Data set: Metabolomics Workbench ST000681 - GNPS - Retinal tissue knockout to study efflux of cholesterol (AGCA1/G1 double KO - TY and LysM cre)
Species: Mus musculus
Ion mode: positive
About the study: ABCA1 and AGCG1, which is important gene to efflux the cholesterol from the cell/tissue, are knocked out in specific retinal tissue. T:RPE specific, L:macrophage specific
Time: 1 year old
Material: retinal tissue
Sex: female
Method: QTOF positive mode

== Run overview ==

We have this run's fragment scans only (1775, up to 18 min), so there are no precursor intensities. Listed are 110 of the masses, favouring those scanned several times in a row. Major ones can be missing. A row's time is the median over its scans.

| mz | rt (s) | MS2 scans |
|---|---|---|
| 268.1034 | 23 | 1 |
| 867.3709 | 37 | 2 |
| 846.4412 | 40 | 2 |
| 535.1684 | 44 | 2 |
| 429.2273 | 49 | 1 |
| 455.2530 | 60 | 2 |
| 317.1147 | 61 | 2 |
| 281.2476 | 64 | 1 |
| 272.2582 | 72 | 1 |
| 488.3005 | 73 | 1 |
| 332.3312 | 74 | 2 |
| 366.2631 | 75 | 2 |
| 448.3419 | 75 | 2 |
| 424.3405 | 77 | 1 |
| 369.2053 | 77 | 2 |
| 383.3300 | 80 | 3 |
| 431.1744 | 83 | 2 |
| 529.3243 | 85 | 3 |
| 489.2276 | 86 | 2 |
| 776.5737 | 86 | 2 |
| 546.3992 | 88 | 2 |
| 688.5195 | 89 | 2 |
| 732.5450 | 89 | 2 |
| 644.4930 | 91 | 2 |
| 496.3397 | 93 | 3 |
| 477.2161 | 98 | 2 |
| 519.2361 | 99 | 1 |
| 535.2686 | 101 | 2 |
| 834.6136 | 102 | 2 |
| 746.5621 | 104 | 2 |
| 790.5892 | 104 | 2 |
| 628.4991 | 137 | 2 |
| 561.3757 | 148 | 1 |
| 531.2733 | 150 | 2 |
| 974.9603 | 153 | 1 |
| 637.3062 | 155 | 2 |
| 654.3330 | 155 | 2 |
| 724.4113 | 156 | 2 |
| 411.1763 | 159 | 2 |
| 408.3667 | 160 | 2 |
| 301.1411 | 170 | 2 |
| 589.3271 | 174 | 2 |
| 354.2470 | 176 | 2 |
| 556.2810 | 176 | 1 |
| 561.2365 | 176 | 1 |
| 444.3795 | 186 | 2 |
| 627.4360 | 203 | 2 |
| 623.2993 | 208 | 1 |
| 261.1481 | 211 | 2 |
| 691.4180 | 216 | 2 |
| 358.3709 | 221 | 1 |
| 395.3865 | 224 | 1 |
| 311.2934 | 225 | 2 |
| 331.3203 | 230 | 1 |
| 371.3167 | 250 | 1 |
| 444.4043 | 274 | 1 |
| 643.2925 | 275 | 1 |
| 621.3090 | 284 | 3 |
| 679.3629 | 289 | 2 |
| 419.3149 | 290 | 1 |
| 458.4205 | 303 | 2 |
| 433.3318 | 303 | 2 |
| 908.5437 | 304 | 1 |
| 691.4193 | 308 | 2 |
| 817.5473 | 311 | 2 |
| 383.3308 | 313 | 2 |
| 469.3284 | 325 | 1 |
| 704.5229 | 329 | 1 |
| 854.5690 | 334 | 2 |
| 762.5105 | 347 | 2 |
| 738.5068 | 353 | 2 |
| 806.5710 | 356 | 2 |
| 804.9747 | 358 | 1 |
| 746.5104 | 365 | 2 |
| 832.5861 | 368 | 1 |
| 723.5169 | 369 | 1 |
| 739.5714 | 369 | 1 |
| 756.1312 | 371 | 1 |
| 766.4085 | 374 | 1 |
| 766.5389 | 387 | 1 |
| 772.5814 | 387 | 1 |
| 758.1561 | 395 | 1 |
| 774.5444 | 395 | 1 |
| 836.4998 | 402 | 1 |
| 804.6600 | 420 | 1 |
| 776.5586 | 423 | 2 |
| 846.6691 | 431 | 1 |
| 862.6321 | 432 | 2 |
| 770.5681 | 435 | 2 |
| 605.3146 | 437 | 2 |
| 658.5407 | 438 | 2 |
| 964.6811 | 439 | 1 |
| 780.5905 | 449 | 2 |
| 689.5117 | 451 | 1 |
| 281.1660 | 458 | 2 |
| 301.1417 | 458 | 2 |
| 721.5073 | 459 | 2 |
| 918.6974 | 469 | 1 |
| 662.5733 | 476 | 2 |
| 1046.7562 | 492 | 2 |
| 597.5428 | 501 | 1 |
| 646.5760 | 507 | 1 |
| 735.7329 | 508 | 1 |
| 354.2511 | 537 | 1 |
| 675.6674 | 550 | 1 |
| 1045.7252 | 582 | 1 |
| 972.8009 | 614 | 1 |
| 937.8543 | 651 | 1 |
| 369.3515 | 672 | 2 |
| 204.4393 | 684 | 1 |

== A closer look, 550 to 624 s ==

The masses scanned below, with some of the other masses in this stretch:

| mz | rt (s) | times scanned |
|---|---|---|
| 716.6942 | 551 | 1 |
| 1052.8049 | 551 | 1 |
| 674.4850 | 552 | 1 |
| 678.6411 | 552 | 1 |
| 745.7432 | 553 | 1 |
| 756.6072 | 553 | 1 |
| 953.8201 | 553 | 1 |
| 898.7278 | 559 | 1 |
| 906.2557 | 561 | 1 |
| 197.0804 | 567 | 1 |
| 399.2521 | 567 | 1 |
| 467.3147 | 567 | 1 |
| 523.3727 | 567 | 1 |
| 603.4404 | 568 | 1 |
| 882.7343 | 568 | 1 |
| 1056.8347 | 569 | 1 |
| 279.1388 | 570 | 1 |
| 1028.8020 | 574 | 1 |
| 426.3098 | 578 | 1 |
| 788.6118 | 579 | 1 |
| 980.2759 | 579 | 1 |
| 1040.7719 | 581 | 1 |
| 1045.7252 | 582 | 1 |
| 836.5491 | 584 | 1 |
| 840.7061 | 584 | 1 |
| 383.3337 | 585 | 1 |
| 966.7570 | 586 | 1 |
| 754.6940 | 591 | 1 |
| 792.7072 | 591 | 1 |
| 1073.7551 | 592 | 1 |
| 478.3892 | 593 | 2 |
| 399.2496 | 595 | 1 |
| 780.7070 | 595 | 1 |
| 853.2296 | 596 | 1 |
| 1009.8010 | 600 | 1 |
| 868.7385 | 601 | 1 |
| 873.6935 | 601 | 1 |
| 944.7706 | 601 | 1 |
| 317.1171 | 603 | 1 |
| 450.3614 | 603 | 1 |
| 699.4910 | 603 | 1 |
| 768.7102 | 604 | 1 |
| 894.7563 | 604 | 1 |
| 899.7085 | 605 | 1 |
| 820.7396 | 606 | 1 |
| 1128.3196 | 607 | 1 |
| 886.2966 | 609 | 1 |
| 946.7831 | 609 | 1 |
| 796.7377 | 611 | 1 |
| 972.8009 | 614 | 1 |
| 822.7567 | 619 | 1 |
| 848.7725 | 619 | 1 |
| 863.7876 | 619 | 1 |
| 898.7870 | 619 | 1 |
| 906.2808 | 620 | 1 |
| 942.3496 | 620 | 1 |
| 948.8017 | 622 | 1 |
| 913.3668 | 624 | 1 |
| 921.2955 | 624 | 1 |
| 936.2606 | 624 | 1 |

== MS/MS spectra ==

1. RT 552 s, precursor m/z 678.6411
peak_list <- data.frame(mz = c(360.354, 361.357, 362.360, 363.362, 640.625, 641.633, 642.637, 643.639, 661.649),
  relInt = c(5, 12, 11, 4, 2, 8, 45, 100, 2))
Best ion formula, uncertain: C43H84NO4+. Another ion of the same compound would help confirm this. Much of the strong signal is not assigned to this ion.

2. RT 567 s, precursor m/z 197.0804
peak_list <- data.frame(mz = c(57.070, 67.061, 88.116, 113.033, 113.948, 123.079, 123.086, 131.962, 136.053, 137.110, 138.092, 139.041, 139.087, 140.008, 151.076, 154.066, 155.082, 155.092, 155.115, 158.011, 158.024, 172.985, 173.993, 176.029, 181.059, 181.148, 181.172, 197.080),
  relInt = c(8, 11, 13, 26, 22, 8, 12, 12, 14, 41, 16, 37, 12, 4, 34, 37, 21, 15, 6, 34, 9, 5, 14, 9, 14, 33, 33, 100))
Best ion formula, uncertain: C10H13O4+. Much of the strong signal is not assigned to this ion.

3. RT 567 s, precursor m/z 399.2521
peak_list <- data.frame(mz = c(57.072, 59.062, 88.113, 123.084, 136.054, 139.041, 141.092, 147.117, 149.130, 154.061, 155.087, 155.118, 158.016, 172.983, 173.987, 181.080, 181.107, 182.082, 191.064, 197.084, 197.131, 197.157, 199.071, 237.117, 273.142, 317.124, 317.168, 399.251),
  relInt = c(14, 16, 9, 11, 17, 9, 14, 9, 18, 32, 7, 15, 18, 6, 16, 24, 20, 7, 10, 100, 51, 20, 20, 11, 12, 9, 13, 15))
By mass alone: 147.117 C11H15+, 141.092 C8H13O2+, 88.113 C5H14N+.

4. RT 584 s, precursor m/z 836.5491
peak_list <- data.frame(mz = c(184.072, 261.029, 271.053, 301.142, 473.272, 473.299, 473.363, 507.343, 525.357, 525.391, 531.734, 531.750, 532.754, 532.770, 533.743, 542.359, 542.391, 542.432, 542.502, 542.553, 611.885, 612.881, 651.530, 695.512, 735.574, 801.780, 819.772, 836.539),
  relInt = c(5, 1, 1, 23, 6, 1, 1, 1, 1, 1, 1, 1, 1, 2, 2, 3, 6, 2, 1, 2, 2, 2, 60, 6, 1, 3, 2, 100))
Best ion formula, uncertain: C46H79NO10P+. A better scan would help confirm this. Confidence 0.60.
Assigned peaks: 301.142 C11H26O7P+; 473.272 C27H40NO4P+•; 836.539 C46H79NO10P+ (precursor)

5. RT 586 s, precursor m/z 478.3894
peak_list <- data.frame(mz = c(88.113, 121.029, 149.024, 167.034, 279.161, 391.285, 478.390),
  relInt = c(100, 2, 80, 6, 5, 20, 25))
Best ion formula, uncertain: C29H52NO4+. Confidence 0.83.
Assigned peaks: 88.113 C5H14N+; 149.024 C8H5O3+; 167.034 C8H7O4+; 279.161 C16H23O4+; 391.285 C24H39O4+ (C5H13N lost); 478.390 C29H52NO4+ (precursor)

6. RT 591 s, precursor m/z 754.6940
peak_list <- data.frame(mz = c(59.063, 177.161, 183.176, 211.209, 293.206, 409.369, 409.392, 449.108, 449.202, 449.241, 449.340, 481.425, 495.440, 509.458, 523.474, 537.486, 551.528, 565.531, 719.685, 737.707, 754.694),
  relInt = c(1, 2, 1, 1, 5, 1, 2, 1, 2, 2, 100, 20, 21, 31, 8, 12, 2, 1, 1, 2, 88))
Level 3: TG 43:0 | C46H88O6 | [M+NH4]+. Sum composition; the individual chains are not resolved.
Assigned peaks: 481.425 C30H57O4+; 495.440 C31H59O4+; 509.458 C32H61O4+; 523.474 C33H63O4+; 537.486 C34H65O4+; 754.694 C46H92NO6+ (precursor)

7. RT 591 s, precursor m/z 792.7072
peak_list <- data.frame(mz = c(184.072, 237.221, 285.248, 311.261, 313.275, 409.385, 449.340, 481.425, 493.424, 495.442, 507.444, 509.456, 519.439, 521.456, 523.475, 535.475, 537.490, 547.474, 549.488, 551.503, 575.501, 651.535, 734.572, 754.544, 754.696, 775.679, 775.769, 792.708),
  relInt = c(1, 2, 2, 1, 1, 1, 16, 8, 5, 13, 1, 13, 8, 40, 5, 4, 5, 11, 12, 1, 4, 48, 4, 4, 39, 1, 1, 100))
Composition C49H94NO6+; not identified further. Confidence 0.97. Likely class: Glycerolipids.
Assigned peaks: 481.425 C30H57O4+; 493.424 C31H57O4+; 495.442 C31H59O4+; 509.456 C32H61O4+; 519.439 C33H59O4+; 521.456 C33H61O4+; 523.475 C33H63O4+; 535.475 C34H63O4+; 537.490 C34H65O4+; 547.474 C35H63O4+; 549.488 C35H65O4+; 754.696 C46H92NO6+ (C3H2 lost); 792.708 C49H94NO6+ (precursor)

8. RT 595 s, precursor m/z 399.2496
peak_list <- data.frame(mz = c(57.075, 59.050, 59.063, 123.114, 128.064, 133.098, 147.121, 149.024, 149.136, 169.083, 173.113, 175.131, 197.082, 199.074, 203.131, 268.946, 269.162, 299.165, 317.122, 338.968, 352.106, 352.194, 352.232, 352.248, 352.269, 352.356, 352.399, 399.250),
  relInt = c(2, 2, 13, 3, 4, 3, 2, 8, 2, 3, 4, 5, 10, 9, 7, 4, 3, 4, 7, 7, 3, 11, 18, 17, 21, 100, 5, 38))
Best ion formula, uncertain: C18H40O7P+. Much of the strong signal is not assigned to this ion.

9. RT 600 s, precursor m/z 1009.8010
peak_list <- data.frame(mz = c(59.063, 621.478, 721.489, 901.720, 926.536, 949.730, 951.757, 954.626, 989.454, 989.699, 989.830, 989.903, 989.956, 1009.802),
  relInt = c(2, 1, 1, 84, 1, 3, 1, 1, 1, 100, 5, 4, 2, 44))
Best ion formula, uncertain: C65H105N2O6+. Another ion of the same compound would help confirm this.

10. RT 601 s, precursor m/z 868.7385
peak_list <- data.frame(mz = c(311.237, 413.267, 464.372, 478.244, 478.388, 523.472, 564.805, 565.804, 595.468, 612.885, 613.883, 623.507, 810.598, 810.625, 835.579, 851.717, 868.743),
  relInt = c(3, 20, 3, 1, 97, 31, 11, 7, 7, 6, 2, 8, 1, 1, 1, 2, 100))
Composition C55H98NO6+; not identified further. Confidence 1.00. Likely class: Glycerolipids.
Assigned peaks: 413.267 C26H37O4+; 478.388 C29H52NO4+; 523.472 C33H63O4+; 623.507 C41H67O4+; 868.743 C55H98NO6+ (precursor)

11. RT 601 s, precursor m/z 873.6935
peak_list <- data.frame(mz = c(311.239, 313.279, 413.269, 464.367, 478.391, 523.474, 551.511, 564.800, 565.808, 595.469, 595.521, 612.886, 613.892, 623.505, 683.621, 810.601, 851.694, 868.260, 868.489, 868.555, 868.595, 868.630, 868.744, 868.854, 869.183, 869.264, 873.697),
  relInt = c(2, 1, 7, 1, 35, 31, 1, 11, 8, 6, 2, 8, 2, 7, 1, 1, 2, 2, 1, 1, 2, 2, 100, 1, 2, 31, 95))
Composition C55H94NaO6+; not identified further. Another ion of the same compound would help confirm this. Much of the strong signal is not assigned to this ion.

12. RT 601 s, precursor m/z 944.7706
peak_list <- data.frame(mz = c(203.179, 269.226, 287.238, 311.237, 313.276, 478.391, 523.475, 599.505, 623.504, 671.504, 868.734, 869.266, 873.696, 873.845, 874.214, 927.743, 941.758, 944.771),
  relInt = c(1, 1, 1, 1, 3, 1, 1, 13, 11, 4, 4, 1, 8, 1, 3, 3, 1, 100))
Level 3: TG 58:10 | C61H98O6 | [M+NH4]+. Sum composition; the individual chains are not resolved.
Assigned peaks: 203.179 C15H23+; 269.226 C20H29+; 287.238 C20H31O+; 311.237 C22H31O+; 313.276 C19H37O3+; 478.391 C29H52NO4+; 523.475 C33H63O4+; 599.505 C39H67O4+; 623.504 C41H67O4+; 671.504 C45H67O4+; 868.734 C59H96O4+•; 873.696 C57H93O6+ (C4H9N lost); 927.743 C61H99O6+ (NH3 lost); 944.771 C61H102NO6+ (precursor)

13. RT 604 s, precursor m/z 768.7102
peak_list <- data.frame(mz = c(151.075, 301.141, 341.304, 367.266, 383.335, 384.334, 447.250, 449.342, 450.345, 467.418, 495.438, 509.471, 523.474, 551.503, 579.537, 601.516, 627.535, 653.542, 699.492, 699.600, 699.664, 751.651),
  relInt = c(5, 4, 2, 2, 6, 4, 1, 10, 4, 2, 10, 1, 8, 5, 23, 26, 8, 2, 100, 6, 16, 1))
Best ion formula, uncertain: C47H94NO6+. Much of the strong signal is not assigned to this ion.

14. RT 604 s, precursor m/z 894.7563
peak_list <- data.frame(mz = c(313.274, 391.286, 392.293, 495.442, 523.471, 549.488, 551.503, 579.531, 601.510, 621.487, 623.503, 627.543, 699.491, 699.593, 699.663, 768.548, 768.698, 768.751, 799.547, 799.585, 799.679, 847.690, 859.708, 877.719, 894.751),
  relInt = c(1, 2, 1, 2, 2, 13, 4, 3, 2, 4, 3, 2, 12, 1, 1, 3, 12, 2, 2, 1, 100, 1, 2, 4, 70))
Likely formula C57H96O6 ([M+NH4]+, ion C57H100NO6+). Confidence 0.98. Likely class: Glycerolipids.
Assigned peaks: 549.488 C35H65O4+; 551.503 C35H67O4+; 768.698 C51H92O4+•; 799.679 C51H91O6+ (C6H9N lost); 894.751 C57H100NO6+ (precursor)

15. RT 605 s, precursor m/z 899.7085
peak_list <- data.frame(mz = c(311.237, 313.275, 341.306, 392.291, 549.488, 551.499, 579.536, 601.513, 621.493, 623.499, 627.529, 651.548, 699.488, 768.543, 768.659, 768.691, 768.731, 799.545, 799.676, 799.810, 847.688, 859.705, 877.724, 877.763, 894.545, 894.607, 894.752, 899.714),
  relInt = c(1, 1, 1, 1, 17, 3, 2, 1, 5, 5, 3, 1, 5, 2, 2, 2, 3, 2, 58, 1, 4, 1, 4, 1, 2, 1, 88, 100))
Comes out with scan 14, and the two masses fit one molecule, C57H96O6, as [M+NH4]+ there and [M+Na]+ here. The ion is then C57H96NaO6+.

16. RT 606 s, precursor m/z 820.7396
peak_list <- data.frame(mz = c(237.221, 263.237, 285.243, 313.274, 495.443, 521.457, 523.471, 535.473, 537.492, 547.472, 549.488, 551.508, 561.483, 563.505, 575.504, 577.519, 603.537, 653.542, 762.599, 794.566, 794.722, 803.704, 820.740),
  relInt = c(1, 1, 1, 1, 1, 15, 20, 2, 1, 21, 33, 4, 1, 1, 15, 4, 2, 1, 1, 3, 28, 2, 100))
Composition C51H98NO6+; not identified further. Confidence 1.00.
Assigned peaks: 495.443 C31H59O4+; 521.457 C33H61O4+; 523.471 C33H63O4+; 535.473 C34H63O4+; 547.472 C35H63O4+; 549.488 C35H65O4+; 551.508 C35H67O4+; 563.505 C36H67O4+; 575.504 C37H67O4+; 577.519 C37H69O4+; 603.537 C39H71O4+; 794.722 C49H96NO6+ (C2H2 lost); 820.740 C51H98NO6+ (precursor)

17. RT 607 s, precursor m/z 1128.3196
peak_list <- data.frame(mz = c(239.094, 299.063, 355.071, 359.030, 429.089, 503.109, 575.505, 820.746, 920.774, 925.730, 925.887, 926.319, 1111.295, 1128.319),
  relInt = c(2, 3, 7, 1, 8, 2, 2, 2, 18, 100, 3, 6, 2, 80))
Likely siloxane background ion. A better scan would help confirm this. Confidence 0.93.

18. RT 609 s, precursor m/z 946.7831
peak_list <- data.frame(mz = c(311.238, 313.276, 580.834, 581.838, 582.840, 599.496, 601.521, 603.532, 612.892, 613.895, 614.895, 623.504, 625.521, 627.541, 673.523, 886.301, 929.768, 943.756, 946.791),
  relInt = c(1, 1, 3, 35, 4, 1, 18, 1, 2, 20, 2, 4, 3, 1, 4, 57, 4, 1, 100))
Lipid: TG 58:9 (C61H100O6, [M+NH4]+). Only the total of carbons and double bonds is known.
Assigned peaks: 601.521 C39H69O4+; 623.504 C41H67O4+; 625.521 C41H69O4+; 673.523 C45H69O4+; 929.768 C61H101O6+ (NH3 lost); 946.791 C61H104NO6+ (precursor)

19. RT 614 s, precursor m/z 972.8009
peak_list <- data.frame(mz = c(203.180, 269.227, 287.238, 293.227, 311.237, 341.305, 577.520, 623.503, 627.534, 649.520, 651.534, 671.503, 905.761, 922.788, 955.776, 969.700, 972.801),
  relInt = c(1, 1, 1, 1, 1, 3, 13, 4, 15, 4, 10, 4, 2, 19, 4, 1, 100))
Composition C63H106NO6+; not identified further. Confidence 1.00.
Assigned peaks: 203.180 C15H23+; 269.227 C20H29+; 287.238 C20H31O+; 293.227 C22H29+; 311.237 C22H31O+; 341.305 C21H41O3+; 577.520 C37H69O4+; 623.503 C41H67O4+; 627.534 C41H71O4+; 649.520 C43H69O4+; 651.534 C43H71O4+; 671.503 C45H67O4+; 905.761 C59H101O6+ (C4H5N lost); 922.788 C59H104NO6+ (C4H2 lost); 955.776 C63H103O6+ (NH3 lost); 972.801 C63H106NO6+ (precursor)

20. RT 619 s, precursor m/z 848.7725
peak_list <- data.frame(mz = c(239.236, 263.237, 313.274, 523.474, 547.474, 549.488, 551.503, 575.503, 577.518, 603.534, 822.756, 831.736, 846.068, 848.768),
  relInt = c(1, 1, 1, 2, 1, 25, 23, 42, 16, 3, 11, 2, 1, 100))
Composition C53H102NO6+; not identified further. Confidence 1.00. Likely class: Glycerolipids.
Assigned peaks: 523.474 C33H63O4+; 549.488 C35H65O4+; 551.503 C35H67O4+; 575.503 C37H67O4+; 577.518 C37H69O4+; 603.534 C39H71O4+; 822.756 C51H100NO6+ (C2H2 lost); 848.768 C53H102NO6+ (precursor)

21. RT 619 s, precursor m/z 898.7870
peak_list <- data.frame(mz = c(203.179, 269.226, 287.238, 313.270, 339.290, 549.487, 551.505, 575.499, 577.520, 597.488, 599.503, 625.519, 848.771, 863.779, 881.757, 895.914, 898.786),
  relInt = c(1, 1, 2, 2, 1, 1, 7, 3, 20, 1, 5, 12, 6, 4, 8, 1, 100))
Composition C57H104NO6+; not identified further. Confidence 1.00.
Assigned peaks: 203.179 C15H23+; 269.226 C20H29+; 287.238 C20H31O+; 339.290 C21H39O3+; 549.487 C35H65O4+; 551.505 C35H67O4+; 577.520 C37H69O4+; 599.503 C39H67O4+; 625.519 C41H69O4+; 848.771 C53H102NO6+ (C4H2 lost); 863.779 C57H101NO4+•; 881.757 C57H101O6+ (NH3 lost); 898.786 C57H104NO6+ (precursor)

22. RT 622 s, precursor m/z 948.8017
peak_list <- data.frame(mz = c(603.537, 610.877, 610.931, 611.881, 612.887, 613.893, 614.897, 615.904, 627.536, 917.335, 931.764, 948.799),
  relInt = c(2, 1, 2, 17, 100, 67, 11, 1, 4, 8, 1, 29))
Composition C61H106NO6+; not identified further. A better scan would help confirm this. Much of the strong signal is not assigned to this ion.

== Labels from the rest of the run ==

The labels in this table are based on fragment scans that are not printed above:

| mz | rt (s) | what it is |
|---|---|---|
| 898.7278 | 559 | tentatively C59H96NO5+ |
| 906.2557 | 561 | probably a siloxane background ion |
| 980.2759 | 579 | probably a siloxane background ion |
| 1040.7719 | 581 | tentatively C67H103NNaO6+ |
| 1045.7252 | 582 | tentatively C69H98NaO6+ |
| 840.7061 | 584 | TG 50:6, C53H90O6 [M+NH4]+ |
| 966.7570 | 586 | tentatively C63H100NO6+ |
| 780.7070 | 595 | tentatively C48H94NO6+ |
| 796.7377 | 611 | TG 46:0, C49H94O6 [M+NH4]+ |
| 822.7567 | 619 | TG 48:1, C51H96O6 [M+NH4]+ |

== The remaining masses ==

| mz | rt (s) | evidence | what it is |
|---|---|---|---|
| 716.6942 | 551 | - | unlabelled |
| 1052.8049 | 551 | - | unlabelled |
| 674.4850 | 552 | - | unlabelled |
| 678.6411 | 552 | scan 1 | tentatively C43H84NO4+ (the spectrum may be mixed) |
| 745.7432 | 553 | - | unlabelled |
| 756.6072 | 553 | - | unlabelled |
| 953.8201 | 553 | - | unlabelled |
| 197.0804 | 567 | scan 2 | tentatively C10H13O4+ (the spectrum may be mixed) |
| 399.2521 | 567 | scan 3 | unlabelled |
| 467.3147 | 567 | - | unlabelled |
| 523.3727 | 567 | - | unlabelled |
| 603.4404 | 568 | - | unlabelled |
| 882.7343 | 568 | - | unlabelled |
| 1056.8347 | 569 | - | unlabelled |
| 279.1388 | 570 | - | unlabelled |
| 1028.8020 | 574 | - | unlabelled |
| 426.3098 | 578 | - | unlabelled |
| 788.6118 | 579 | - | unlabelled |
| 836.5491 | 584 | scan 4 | tentatively C46H79NO10P+ |
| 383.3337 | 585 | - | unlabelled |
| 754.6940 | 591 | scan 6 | TG 43:0, C46H88O6 [M+NH4]+ |
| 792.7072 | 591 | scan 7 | C49H94NO6+ |
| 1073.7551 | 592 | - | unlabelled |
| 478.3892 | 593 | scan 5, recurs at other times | tentatively C29H52NO4+ (perhaps background, or a peak's tail) |
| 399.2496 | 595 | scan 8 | tentatively C18H40O7P+ (the spectrum may be mixed) |
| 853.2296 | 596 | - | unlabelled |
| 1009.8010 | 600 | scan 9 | tentatively C65H105N2O6+ |
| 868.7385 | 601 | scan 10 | C55H98NO6+ |
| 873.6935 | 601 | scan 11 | probably C55H94NaO6+ (the spectrum may be mixed) |
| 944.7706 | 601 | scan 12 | TG 58:10, C61H98O6 [M+NH4]+ |
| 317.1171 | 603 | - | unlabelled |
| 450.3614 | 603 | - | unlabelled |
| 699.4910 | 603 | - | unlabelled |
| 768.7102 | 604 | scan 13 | tentatively C47H94NO6+ (the spectrum may be mixed) |
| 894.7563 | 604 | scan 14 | probably C57H96O6 [M+NH4]+ |
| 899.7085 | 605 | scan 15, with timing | probably [M+Na]+ of the molecule that gives 894.7563 (C57H96O6) |
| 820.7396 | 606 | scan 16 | C51H98NO6+ |
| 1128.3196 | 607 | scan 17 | probably a siloxane background ion |
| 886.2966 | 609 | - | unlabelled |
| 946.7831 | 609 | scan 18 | TG 58:9, C61H100O6 [M+NH4]+ |
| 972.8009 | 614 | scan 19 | C63H106NO6+ |
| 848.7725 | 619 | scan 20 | C53H102NO6+ |
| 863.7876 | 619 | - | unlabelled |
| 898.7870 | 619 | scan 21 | C57H104NO6+ |
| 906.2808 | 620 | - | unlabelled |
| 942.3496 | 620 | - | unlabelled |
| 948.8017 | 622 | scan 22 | probably C61H106NO6+ (the spectrum may be mixed) |
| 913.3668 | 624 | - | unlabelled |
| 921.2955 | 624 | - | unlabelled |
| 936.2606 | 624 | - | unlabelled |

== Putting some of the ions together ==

- At 604 s, 2 masses probably come from one molecule, C57H96O6: 894.7563 [M+NH4]+ and 899.7085 [M+Na]+.